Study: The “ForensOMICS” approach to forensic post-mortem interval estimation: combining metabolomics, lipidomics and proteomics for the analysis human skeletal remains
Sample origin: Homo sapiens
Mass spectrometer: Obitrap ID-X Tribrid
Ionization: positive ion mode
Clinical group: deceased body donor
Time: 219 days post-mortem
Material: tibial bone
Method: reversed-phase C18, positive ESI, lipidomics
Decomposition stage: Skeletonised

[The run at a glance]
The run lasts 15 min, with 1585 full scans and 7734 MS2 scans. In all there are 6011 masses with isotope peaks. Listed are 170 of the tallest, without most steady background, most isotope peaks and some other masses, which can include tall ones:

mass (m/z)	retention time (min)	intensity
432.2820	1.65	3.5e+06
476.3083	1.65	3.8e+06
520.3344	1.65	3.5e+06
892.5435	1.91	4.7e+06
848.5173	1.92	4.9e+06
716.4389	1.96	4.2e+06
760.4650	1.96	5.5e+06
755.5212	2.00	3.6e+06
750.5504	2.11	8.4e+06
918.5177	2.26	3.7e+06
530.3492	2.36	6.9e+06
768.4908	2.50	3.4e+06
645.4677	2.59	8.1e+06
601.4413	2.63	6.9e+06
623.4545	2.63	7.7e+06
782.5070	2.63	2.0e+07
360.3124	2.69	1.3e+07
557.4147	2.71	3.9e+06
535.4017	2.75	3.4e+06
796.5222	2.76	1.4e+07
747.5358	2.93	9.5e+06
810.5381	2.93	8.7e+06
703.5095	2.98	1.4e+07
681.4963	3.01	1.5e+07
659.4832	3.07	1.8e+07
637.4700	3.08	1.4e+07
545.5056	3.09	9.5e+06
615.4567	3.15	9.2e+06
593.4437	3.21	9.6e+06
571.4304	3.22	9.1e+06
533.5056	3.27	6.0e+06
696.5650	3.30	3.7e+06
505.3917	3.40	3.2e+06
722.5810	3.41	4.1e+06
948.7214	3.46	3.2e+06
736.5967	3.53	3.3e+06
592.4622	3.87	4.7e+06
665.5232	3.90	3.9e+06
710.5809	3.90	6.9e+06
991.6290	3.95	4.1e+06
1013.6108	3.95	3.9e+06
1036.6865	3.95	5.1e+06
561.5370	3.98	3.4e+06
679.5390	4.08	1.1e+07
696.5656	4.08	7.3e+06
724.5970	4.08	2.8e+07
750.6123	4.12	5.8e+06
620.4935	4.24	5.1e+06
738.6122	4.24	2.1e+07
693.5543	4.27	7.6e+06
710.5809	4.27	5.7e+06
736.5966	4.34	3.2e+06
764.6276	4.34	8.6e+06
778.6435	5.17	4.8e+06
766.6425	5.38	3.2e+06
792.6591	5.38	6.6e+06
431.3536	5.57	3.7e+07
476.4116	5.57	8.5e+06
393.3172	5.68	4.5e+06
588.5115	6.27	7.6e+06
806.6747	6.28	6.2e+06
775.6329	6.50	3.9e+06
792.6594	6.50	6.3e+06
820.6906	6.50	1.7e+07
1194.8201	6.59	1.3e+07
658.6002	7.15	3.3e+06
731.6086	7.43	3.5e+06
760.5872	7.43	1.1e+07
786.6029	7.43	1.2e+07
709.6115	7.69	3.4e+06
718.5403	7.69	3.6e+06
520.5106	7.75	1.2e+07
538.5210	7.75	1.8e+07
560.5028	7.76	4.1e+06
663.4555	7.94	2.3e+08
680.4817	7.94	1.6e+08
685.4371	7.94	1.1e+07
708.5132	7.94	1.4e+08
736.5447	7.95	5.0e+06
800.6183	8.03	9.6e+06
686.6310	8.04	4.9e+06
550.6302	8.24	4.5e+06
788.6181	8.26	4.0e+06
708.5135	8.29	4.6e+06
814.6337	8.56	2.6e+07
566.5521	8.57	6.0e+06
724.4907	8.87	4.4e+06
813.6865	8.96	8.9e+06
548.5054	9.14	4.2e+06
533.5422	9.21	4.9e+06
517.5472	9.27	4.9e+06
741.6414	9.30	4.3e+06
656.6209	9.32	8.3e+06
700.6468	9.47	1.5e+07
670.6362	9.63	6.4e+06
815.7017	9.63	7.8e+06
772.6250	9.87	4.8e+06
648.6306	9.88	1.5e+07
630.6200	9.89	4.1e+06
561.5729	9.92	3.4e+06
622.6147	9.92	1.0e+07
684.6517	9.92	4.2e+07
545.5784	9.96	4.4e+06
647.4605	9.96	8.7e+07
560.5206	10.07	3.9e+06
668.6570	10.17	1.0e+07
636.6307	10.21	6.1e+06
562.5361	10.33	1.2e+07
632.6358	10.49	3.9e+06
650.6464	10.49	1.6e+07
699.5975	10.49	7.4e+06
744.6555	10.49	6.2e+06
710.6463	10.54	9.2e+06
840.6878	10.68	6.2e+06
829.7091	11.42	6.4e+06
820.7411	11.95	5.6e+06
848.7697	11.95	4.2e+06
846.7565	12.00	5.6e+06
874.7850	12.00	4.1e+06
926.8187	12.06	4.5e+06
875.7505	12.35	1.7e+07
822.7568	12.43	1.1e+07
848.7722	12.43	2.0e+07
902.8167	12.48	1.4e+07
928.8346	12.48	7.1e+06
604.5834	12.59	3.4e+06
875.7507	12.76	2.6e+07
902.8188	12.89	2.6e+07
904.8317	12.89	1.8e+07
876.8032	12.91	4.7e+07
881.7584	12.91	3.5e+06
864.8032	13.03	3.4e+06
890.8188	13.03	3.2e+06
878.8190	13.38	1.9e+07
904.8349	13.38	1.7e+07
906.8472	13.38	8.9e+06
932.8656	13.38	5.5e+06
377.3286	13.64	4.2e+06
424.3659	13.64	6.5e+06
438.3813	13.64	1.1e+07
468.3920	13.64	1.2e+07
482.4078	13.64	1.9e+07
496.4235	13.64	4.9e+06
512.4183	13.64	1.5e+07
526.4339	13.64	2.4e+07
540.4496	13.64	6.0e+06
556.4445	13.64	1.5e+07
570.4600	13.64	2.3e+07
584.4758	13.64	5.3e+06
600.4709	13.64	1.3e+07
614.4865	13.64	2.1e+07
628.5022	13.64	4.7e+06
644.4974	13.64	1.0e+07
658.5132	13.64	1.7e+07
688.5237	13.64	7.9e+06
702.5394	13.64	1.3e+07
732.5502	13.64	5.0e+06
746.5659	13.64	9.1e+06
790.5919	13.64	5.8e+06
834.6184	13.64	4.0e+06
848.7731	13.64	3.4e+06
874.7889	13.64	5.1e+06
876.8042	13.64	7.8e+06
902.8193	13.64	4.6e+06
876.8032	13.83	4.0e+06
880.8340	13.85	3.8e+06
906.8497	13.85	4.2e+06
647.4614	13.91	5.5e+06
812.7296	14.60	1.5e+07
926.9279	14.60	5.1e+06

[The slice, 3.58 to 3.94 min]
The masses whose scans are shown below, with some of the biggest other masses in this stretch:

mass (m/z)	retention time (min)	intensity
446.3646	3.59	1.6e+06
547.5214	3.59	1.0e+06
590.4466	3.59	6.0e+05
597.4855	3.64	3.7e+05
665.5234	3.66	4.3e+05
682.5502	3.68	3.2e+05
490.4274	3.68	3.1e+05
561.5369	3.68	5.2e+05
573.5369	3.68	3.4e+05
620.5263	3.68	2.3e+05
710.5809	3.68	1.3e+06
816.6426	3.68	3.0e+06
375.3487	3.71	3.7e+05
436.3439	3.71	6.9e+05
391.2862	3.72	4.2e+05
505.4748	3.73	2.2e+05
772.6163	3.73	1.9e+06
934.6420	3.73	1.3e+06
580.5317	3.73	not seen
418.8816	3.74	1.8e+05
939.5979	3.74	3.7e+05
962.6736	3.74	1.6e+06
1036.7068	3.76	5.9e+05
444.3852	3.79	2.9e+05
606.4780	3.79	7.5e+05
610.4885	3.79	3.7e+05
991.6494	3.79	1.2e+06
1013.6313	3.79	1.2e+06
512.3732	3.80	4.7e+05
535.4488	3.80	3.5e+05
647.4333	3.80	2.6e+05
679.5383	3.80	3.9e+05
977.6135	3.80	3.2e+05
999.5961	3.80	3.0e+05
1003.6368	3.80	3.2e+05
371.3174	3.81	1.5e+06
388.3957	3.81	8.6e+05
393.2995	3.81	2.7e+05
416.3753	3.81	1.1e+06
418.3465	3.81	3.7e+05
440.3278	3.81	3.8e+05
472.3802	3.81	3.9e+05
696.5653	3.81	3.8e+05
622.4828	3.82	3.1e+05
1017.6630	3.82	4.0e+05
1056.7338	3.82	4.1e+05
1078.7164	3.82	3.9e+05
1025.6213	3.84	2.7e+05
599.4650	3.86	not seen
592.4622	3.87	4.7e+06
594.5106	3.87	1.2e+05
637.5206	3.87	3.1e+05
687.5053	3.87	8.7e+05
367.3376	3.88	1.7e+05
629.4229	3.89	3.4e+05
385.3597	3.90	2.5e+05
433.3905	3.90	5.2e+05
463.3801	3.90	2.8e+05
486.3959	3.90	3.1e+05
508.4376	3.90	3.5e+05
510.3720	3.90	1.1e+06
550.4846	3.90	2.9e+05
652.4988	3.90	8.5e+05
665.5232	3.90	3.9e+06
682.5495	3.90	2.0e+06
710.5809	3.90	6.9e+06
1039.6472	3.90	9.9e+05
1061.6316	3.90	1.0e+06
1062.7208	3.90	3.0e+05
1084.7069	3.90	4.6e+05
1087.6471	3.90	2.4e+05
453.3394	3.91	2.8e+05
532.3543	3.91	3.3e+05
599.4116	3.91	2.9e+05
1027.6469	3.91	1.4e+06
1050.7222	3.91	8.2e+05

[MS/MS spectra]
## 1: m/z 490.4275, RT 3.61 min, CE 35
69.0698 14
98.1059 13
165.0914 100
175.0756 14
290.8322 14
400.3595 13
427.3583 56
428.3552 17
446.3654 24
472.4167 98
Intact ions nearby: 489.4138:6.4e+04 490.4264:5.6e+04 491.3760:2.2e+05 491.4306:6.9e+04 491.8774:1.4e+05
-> Precursor loses H2O to 472.4167. Fragments with one fitting formula: 165.0914 C10H13O2+, 69.0698 C5H9+. Formula: undetermined. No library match.

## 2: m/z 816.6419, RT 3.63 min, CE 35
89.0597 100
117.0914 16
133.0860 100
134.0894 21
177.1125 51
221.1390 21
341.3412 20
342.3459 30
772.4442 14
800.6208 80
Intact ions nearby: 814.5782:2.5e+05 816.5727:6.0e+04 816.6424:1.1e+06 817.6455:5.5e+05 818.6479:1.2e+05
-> Ion C42H90NO13+, likely [M+NH4]+ of C42H86O13; structure open.
Peak assignments: 89.0597: C4H9O2+; 117.0914: C6H13O2+; 177.1125: C8H17O4+; 221.1390: C10H21O5+; 341.3412: C22H45O2+
Structure candidates for C42H86O13 [M+NH4]+, most likely first: CCCCCCCCCCCCCCCCCCOCCOCCOCCOCCOCCOCCOCCOCCOCCOCCOCCOCCO 0.50; CCCCCCCCC(CCCCCCCC)COCCOCCOCCOCCOCCOCCOCCOCCOCCOCCOCCOCCO 0.03; something else 0.47

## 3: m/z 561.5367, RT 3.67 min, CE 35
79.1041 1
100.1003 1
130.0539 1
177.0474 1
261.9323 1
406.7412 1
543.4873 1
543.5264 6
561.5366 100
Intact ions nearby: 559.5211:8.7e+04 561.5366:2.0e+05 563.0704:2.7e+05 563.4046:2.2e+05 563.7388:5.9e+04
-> Precursor loses H2O to 543.5264. Candidate ion formulas, none certain: C36H69N2O2+ 0.92. Top candidate: [M+H]+ of C36H68N2O2. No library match.

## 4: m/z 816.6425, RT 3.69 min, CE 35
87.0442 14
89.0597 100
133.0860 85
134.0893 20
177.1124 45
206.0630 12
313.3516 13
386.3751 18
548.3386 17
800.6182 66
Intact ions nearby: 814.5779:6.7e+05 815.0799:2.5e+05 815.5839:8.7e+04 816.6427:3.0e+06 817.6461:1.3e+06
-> Ion C42H90NO13+, likely [M+NH4]+ of C42H86O13; structure open.
Peak assignments: 87.0442: C4H7O2+; 89.0597: C4H9O2+; 177.1124: C8H17O4+
Structure candidates for C42H86O13 [M+NH4]+, most likely first: CCCCCCCCCCCCCCCCCCOCCOCCOCCOCCOCCOCCOCCOCCOCCOCCOCCOCCO 0.50; CCCCCCCCC(CCCCCCCC)COCCOCCOCCOCCOCCOCCOCCOCCOCCOCCOCCOCCO 0.03; something else 0.47

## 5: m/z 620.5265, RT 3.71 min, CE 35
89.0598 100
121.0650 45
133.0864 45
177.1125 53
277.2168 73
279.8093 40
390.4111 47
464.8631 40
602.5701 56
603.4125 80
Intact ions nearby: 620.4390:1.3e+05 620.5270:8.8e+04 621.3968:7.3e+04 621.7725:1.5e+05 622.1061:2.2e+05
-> Tentative composition C38H70NO5+. The spectrum may be mixed.
Peak assignments: 121.0650: C8H9O+; 277.2168: C18H29O2+; 390.4111: C27H52N+

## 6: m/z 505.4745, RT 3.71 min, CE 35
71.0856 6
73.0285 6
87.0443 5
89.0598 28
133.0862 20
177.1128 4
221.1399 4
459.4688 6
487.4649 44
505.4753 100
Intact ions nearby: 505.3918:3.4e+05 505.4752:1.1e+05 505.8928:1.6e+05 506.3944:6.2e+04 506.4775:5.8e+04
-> Fragments with one fitting formula: 89.0598 C4H9O2+, 87.0443 C4H7O2+, 73.0285 C3H5O2+, 71.0856 C5H11+. Formula: undetermined. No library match. The spectrum may be mixed.

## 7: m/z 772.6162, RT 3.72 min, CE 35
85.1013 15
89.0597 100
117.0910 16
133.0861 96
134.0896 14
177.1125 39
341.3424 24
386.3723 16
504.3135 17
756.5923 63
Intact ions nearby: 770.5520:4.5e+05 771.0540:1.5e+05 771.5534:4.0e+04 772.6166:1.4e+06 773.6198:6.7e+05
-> Ion C40H86NO12+, likely [M+NH4]+ of C40H82O12; structure open.
Peak assignments: 85.1013: C6H13+; 89.0597: C4H9O2+; 117.0910: C6H13O2+; 177.1125: C8H17O4+; 341.3424: C22H45O2+
Structure candidates for C40H82O12 [M+NH4]+, most likely first: CCCCCCCCCCCCCCCCCCOCCOCCOCCOCCOCCOCCOCCOCCOCCOCCOCCO 0.49; something else 0.51

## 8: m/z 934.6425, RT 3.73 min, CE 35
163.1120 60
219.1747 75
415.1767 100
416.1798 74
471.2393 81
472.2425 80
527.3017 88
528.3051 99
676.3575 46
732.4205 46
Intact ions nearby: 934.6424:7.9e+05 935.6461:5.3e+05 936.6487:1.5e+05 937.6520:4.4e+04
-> Tentatively CC(C)(C)c1cc(CCC(=O)OCC(CO)(COC(=O)CCc2cc(C(C)(C)C)c(O)c(C(C)(C)C)c2)COC(=O)CCc2cc(C(C)(C)C)c(O)c(C(C)(C)C)c2)cc(C(C)(C)C)c1O (C56H84O10, [M+NH4]+).

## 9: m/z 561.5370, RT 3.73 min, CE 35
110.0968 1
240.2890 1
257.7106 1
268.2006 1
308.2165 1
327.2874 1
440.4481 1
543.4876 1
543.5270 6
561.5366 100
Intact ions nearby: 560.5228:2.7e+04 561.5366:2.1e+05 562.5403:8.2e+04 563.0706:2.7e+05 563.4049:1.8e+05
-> Precursor loses H2O to 543.5270. Candidate ion formulas, none certain: C36H69N2O2+ 0.93. Top candidate: [M+H]+ of C36H68N2O2. If C36H69N2O2+: fragments: 543.5270 C36H67N2O+, 440.4481 C28H58NO2+, 110.0968 C7H12N+. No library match.

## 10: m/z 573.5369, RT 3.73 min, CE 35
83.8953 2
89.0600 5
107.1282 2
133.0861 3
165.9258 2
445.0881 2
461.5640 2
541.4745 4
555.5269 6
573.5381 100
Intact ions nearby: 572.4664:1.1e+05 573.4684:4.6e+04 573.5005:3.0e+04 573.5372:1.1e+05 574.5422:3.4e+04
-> Precursor loses H2O to 555.5269. Fragments with one fitting formula: 89.0600 C4H9O2+. Formula: undetermined. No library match.

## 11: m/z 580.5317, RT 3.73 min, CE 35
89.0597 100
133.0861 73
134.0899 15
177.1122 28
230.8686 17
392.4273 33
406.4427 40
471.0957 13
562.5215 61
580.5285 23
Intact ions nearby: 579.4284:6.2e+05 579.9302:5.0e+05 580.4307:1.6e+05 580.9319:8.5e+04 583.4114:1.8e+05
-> Tentative composition C36H70NO4+.
Peak assignments: 562.5215: C36H68NO3+ (loss of H2O); 580.5285: C36H70NO4+ precursor

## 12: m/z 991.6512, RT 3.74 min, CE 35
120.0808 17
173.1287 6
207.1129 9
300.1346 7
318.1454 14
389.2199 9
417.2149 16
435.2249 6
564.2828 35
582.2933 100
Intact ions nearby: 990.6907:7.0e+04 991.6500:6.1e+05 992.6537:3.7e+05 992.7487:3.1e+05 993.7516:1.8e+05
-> Fragments with one fitting formula: 173.1287 C8H17N2O2+, 120.0808 C8H10N+. Formula: undetermined. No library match.

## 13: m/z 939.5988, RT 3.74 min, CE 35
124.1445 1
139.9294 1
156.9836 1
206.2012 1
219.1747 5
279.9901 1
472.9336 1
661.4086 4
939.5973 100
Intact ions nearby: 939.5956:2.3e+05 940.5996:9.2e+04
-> Comes out with scan 8, and together they fit one molecule, C56H84O10, as [M+NH4]+ there and [M+Na]+ here. Tentatively CC(C)(C)c1cc(CCC(=O)OCC(CO)(COC(=O)CCc2cc(C(C)(C)C)c(O)c(C(C)(C)C)c2)COC(=O)CCc2cc(C(C)(C)C)c(O)c(C(C)(C)C)c2)cc(C(C)(C)C)c1O (C56H84O10, [M+Na]+).
Peak assignments: 219.1747: C15H23O+; 939.5973: C56H84NaO10+ precursor
Structure candidates for C56H84O10 [M+Na]+, most likely first: CC(C)(C)c1cc(CCC(=O)OCC(CO)(COC(=O)CCc2cc(C(C)(C)C)c(O)c(C(C)(C)C)c2)COC(=O)CCc2cc(C(C)(C)C)c(O)c(C(C)(C)C)c2)cc(C(C)(C)C)c1O 0.65; something else 0.35

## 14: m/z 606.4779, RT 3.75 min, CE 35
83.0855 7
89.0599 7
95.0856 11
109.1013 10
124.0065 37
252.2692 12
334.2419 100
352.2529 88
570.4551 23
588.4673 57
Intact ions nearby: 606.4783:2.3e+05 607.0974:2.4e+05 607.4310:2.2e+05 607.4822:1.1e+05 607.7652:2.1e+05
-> Ion C33H68NO6S+, likely [M+H]+ of C33H67NO6S; structure open. Class: Fatty Acyls. The spectrum may be mixed.
Peak assignments: 83.0855: C6H11+; 95.0856: C7H11+; 109.1013: C8H13+; 124.0065: C2H6NO3S+; 252.2692: C17H34N+; 334.2419: C17H36NO3S+; 352.2529: C17H38NO4S+; 570.4551: C33H64NO4S+ (loss of 2 H2O); 588.4673: C33H66NO5S+ (loss of H2O)
Structure candidates for C33H67NO6S [M+H]+, most likely first: CC(C)CCCCCCCCCCCC(O)C(=O)NC(CS(=O)(=O)O)C(O)CCCCCCCCCCCC(C)C (in silico) 0.07; CCCCCCCCCCCCCCC(O)C(=O)NC(CS(=O)(=O)O)C(O)CCCCCCCCCCCCCC 0.04; something else 0.89

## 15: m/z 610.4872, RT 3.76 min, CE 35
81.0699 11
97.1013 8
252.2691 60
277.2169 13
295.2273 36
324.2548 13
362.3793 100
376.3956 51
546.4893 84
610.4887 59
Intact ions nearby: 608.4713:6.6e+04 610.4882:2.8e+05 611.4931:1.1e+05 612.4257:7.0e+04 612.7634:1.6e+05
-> Fragments with one fitting formula: 97.1013 C7H13+, 81.0699 C6H9+. Formula: undetermined. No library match.

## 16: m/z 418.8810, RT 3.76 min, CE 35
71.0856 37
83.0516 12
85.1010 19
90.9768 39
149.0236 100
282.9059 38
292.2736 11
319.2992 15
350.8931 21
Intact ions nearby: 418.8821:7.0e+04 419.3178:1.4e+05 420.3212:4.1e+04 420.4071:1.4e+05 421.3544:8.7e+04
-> Fragments with one fitting formula: 85.1010 C6H13+, 71.0856 C5H11+. Formula: undetermined. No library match. The spectrum may be mixed.

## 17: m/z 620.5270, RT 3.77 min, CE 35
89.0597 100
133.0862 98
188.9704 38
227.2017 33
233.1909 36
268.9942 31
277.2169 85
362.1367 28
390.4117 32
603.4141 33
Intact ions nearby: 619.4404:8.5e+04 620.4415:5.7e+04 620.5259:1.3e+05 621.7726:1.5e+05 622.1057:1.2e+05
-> Tentative composition C38H70NO5+.
Peak assignments: 227.2017: C14H27O2+; 233.1909: C16H25O+; 277.2169: C18H29O2+

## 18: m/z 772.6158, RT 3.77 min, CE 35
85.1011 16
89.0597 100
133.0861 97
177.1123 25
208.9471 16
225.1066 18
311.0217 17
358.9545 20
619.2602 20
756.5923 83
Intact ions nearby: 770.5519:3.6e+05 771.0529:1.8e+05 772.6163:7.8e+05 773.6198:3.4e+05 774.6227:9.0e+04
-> Ion C40H86NO12+, likely [M+NH4]+ of C40H82O12; structure open. A better scan would help confirm this.
Peak assignments: 85.1011: C6H13+; 89.0597: C4H9O2+; 177.1123: C8H17O4+
Structure candidates for C40H82O12 [M+NH4]+, most likely first: CCCCCCCCCCCCCCCCCCOCCOCCOCCOCCOCCOCCOCCOCCOCCOCCOCCO 0.46; something else 0.54

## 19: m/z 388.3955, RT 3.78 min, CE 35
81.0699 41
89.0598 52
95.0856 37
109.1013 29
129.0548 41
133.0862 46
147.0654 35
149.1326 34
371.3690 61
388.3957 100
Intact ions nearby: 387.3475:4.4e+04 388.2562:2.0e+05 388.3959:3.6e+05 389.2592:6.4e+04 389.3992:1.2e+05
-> Tentative composition C27H50N+. Class: Steroids and steroid derivatives. A better scan would help confirm this.
Peak assignments: 81.0699: C6H9+; 95.0856: C7H11+; 109.1013: C8H13+; 149.1326: C11H17+; 371.3690: C27H47+ (loss of NH3); 388.3957: C27H50N+ precursor

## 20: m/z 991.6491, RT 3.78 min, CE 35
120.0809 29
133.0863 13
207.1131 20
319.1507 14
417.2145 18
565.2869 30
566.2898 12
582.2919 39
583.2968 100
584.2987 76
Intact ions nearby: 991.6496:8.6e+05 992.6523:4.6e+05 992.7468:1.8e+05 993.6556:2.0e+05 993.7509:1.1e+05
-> Fragments with one fitting formula: 120.0809 C8H10N+. Formula: undetermined. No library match.

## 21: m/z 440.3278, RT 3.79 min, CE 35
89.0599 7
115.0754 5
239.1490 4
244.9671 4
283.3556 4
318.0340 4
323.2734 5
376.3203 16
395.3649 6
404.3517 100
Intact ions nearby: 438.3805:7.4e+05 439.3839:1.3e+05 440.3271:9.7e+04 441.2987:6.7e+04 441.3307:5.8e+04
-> Precursor loses HCl to 404.3517. Fragments with one fitting formula: 115.0754 C6H11O2+, 89.0599 C4H9O2+. Formula: undetermined. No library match.

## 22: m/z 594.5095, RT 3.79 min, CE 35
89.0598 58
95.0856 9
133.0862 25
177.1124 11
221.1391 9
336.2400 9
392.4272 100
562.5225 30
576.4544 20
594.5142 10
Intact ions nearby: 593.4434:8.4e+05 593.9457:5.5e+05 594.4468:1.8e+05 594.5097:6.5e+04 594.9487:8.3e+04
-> Fragments with one fitting formula: 95.0856 C7H11+, 89.0598 C4H9O2+. Formula: undetermined. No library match. The spectrum may be mixed.

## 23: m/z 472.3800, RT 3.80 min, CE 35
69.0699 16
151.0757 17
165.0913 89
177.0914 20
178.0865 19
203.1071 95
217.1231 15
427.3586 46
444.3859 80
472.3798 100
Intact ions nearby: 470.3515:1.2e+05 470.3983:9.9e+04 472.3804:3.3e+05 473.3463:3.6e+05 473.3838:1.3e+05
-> Tentative composition C30H50NO3+.
Peak assignments: 69.0699: C5H9+; 151.0757: C9H11O2+; 165.0913: C10H13O2+; 177.0914: C11H13O2+; 178.0865: C10H12NO2+; 203.1071: C13H15O2+; 217.1231: C14H17O2+; 427.3586: C29H47O2+ (loss of CH3NO); 472.3798: C30H50NO3+ precursor

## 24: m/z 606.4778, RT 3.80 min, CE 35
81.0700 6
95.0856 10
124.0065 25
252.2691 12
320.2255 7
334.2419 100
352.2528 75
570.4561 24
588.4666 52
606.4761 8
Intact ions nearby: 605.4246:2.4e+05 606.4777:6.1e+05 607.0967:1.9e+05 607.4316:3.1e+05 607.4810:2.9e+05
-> Tentative composition C33H68NO6S+.
Peak assignments: 81.0700: C6H9+; 95.0856: C7H11+; 124.0065: C2H6NO3S+; 252.2691: C17H34N+; 320.2255: C16H34NO3S+; 334.2419: C17H36NO3S+; 352.2528: C17H38NO4S+; 570.4561: C33H64NO4S+ (loss of 2 H2O); 588.4666: C33H66NO5S+ (loss of H2O); 606.4761: C33H68NO6S+ precursor

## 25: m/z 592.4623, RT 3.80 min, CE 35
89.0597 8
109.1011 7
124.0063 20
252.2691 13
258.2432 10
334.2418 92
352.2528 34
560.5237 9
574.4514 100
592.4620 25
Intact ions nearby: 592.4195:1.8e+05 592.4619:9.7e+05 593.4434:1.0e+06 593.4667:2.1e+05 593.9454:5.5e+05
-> Tentatively CC(C)CCCCCCCCCCCC(O)C(CS(=O)(=O)O)NC(=O)C(O)CCCCCCCCCCC(C)C or a related isomer (C32H65NO6S, [M+H]+). Class: Fatty Acyls.
Peak assignments: 109.1011: C8H13+; 124.0063: C2H6NO3S+; 252.2691: C17H34N+; 258.2432: C15H32NO2+; 334.2418: C17H36NO3S+; 352.2528: C17H38NO4S+; 574.4514: C32H64NO5S+ (loss of H2O); 592.4620: C32H66NO6S+ precursor
Structure candidates for C32H65NO6S [M+H]+, most likely first: CC(C)CCCCCCCCCCCC(O)C(CS(=O)(=O)O)NC(=O)C(O)CCCCCCCCCCC(C)C 0.40; CCCCCCCCCCCCCCC(O)C(CS(=O)(=O)O)NC(=O)C(O)CCCCCCCCCCCCC 0.10; something else 0.50

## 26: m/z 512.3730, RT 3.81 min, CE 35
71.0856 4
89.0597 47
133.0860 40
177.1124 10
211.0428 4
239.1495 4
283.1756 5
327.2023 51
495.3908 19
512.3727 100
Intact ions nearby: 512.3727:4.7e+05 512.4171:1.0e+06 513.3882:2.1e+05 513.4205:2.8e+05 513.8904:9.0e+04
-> Tentative composition C25H55NO7P+. This spectrum alone may not be enough to confirm it. The spectrum may be mixed.
Peak assignments: 71.0856: C5H11+; 512.3727: C25H55NO7P+ precursor

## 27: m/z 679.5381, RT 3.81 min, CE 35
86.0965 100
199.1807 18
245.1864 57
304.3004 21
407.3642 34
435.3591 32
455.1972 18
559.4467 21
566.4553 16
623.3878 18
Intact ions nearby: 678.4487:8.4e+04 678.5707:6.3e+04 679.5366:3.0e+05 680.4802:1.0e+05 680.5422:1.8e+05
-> Ion C38H71N4O6+, likely [M+H]+ of C38H70N4O6; structure open.
Peak assignments: 86.0965: C5H12N+; 199.1807: C11H23N2O+; 245.1864: C12H25N2O3+; 304.3004: C21H38N+; 407.3642: C25H47N2O2+; 435.3591: C26H47N2O3+; 559.4467: C34H59N2O4+
Structure candidates for C38H70N4O6 [M+H]+, most likely first: CCCCCCCCCCCC1CC(=O)NC(CC(C)C)C(=O)NC(CC(C)C)C(=O)NC(CC(C)C)C(=O)NC(CC(C)C)C(=O)O1 (in silico) 0.12; CCCCCCCCCCCC1CC(=O)NC(CC(C)C)C(=O)NC(CC(C)C)C(=O)NC(CC(C)C)C(=O)NC(C(C)CC)C(=O)O1 (in silico) 0.05; something else 0.83

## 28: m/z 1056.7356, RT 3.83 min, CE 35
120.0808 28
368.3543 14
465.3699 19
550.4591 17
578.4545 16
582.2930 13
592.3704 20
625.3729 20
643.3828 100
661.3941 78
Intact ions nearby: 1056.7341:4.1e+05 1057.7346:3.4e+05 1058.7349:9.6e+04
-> Fragments with one fitting formula: 120.0808 C8H10N+. Formula: undetermined. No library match.

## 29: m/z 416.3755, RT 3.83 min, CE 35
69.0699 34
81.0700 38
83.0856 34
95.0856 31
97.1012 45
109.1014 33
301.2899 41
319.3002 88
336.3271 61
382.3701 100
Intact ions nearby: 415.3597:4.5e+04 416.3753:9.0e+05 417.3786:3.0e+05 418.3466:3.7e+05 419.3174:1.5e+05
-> Fragments with one fitting formula: 109.1014 C8H13+, 97.1012 C7H13+, 95.0856 C7H11+, 83.0856 C6H11+, 81.0700 C6H9+, 69.0699 C5H9+. Formula: undetermined. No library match.

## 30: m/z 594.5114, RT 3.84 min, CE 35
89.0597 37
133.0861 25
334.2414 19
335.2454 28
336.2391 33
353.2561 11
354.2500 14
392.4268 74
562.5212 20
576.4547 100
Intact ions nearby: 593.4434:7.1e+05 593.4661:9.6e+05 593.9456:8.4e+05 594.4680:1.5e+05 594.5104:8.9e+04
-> Fragments with one fitting formula: 89.0597 C4H9O2+. Formula: undetermined. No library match. The spectrum may be mixed.

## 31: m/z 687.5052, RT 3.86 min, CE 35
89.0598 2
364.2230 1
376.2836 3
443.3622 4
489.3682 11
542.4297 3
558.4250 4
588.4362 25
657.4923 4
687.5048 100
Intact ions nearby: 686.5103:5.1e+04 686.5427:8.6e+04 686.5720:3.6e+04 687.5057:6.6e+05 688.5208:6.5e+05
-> Ion C37H68N4NaO6+, likely [M+Na]+ of C37H68N4O6; structure open.
Peak assignments: 364.2230: C19H30N3O4+; 542.4297: C31H57N3NaO3+; 558.4250: C31H57N3NaO4+; 657.4923: C36H66N4NaO5+ (loss of CH2O); 687.5048: C37H68N4NaO6+ precursor

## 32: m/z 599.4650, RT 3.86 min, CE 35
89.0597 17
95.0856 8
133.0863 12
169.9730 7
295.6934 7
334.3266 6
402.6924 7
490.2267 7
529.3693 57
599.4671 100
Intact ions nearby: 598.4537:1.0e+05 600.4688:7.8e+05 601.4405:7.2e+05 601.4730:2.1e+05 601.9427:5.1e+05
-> Fragments with one fitting formula: 95.0856 C7H11+, 89.0597 C4H9O2+. Formula: undetermined. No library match.

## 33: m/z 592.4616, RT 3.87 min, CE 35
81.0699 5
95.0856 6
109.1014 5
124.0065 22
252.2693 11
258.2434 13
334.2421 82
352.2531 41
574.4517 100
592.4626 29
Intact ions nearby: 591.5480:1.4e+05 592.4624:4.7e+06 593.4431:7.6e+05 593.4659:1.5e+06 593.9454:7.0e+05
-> Tentatively CC(C)CCCCCCCCCCCC(O)C(CS(=O)(=O)O)NC(=O)C(O)CCCCCCCCCCC(C)C or a related isomer (C32H65NO6S, [M+H]+).
Peak assignments: 81.0699: C6H9+; 95.0856: C7H11+; 109.1014: C8H13+; 124.0065: C2H6NO3S+; 252.2693: C17H34N+; 258.2434: C15H32NO2+; 334.2421: C17H36NO3S+; 352.2531: C17H38NO4S+; 574.4517: C32H64NO5S+ (loss of H2O); 592.4626: C32H66NO6S+ precursor
Structure candidates for C32H65NO6S [M+H]+, most likely first: CC(C)CCCCCCCCCCCC(O)C(CS(=O)(=O)O)NC(=O)C(O)CCCCCCCCCCC(C)C 0.40; CCCCCCCCCCCCCCC(O)C(CS(=O)(=O)O)NC(=O)C(O)CCCCCCCCCCCCC 0.10; something else 0.50

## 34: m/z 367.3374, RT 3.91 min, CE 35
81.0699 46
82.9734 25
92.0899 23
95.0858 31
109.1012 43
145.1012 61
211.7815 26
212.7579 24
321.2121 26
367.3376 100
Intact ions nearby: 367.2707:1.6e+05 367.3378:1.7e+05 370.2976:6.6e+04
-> Ion C27H43+, likely [M+H-2H2O]+ of C27H46O2; structure open. A better scan would help confirm this.
Peak assignments: 81.0699: C6H9+; 95.0858: C7H11+; 109.1012: C8H13+; 145.1012: C11H13+; 367.3376: C27H43+ precursor
Structure candidates for C27H46O2 [M+H-2H2O]+, most likely first: 7alpha-Hydroxycholesterol, CC(C)CCCC(C)C1CCC2C3C(O)C=C4CC(O)CCC4(C)C3CCC12C 0.20; CC(C)CCCC(C)C1CCC2(O)C3CC=C4CC(O)CCC4(C)C3CCC12C 0.10; CC(C)CCCC(C)C1(O)CCC2C3CC=C4CC(O)CCC4(C)C3CCC21C 0.09; 4beta-hydroxy-cholesterol (LMST01010014), CC(C)CCCC(C)C1CCC2C3CC=C4C(O)C(O)CCC4(C)C3CCC12C 0.08; CC(C)CCCC(C)C1CCC2C3C=CC4(O)CC(O)CCC4(C)C3CCC12C 0.07; something else 0.46

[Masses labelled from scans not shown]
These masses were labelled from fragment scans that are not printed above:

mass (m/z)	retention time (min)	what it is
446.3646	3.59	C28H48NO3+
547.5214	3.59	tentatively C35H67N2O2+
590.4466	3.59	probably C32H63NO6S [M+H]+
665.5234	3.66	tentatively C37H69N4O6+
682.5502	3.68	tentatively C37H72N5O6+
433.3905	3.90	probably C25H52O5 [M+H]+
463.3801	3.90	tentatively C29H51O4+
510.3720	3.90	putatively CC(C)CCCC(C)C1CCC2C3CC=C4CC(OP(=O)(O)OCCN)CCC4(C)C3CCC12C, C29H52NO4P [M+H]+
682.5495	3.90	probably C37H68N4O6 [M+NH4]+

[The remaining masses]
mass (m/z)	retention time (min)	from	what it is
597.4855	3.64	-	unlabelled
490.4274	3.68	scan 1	unlabelled
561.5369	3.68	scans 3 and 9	unlabelled
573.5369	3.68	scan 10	unlabelled
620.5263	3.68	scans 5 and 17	tentatively C38H70NO5+ (the spectrum may be mixed)
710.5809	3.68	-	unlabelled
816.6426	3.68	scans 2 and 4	probably C42H86O13 [M+NH4]+
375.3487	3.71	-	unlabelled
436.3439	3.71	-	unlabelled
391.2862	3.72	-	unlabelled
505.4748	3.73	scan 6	unlabelled
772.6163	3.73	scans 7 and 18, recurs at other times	probably C40H82O12 [M+NH4]+ (perhaps background, or a peak's tail)
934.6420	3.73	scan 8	tentatively CC(C)(C)c1cc(CCC(=O)OCC(CO)(COC(=O)CCc2cc(C(C)(C)C)c(O)c(C(C)(C)C)c2)COC(=O)CCc2cc(C(C)(C)C)c(O)c(C(C)(C)C)c2)cc(C(C)(C)C)c1O, C56H84O10 [M+NH4]+, usually a lab contaminant
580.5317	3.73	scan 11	tentatively C36H70NO4+ (not in the survey scan, so doubtful)
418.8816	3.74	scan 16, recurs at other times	unlabelled (perhaps background, or a peak's tail)
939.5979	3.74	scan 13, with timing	probably [M+Na]+ of the molecule that gives 934.6420 (C56H84O10), usually a lab contaminant
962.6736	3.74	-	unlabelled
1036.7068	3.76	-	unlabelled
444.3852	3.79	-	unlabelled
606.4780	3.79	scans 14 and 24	probably C33H67NO6S [M+H]+ (the spectrum may be mixed)
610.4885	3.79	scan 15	unlabelled
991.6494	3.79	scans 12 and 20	unlabelled
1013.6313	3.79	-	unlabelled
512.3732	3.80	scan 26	tentatively C25H55NO7P+ (the spectrum may be mixed)
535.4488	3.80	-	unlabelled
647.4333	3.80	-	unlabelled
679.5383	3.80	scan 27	probably C38H70N4O6 [M+H]+
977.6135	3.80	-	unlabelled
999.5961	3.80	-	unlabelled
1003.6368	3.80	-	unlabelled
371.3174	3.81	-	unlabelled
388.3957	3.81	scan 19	tentatively C27H50N+
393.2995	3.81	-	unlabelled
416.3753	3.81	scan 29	unlabelled
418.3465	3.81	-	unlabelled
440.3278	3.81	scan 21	unlabelled
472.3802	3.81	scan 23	tentatively C30H50NO3+
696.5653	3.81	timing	probably [M+NH4]+ of the molecule that gives 679.5383 (C38H70N4O6)
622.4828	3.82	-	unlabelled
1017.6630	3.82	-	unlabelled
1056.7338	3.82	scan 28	unlabelled
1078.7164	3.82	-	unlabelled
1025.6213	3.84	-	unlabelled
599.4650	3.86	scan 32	unlabelled
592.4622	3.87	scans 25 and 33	tentatively CC(C)CCCCCCCCCCCC(O)C(CS(=O)(=O)O)NC(=O)C(O)CCCCCCCCCCC(C)C or an isomer, C32H65NO6S [M+H]+
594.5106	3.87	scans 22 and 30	unlabelled
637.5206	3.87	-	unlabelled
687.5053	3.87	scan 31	probably C37H68N4O6 [M+Na]+
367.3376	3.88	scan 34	probably C27H46O2 [M+H-2H2O]+
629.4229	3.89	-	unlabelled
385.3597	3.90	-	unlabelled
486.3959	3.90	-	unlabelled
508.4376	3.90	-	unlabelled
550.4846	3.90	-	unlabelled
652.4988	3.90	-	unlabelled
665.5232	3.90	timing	probably [M+H]+ of the molecule that gives 682.5495 (C37H68N4O6)
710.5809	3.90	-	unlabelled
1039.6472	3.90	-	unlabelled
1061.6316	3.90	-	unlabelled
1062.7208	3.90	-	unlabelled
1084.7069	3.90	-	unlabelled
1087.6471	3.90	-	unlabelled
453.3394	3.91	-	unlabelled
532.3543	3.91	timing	probably [M+Na]+ of the molecule that gives 510.3720 (C29H52NO4P)
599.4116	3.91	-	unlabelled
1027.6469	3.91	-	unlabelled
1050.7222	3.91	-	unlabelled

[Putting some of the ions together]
- At 3.73 min, 2 masses probably come from one molecule, tentatively CC(C)(C)c1cc(CCC(=O)OCC(CO)(COC(=O)CCc2cc(C(C)(C)C)c(O)c(C(C)(C)C)c2)COC(=O)CCc2cc(C(C)(C)C)c(O)c(C(C)(C)C)c2)cc(C(C)(C)C)c1O (C56H84O10), usually a lab contaminant: 934.6420 [M+NH4]+ and 939.5979 [M+Na]+.
- At 3.80 min, 2 masses probably come from one molecule, C38H70N4O6: 679.5383 [M+H]+ and 696.5653 [M+NH4]+.
- At 3.90 min, 2 masses probably come from one molecule, putatively CC(C)CCCC(C)C1CCC2C3CC=C4CC(OP(=O)(O)OCCN)CCC4(C)C3CCC12C (C29H52NO4P): 510.3720 [M+H]+ and 532.3543 [M+Na]+.
- At 3.90 min, 2 masses probably come from one molecule, C37H68N4O6: 682.5495 [M+NH4]+ and 665.5232 [M+H]+.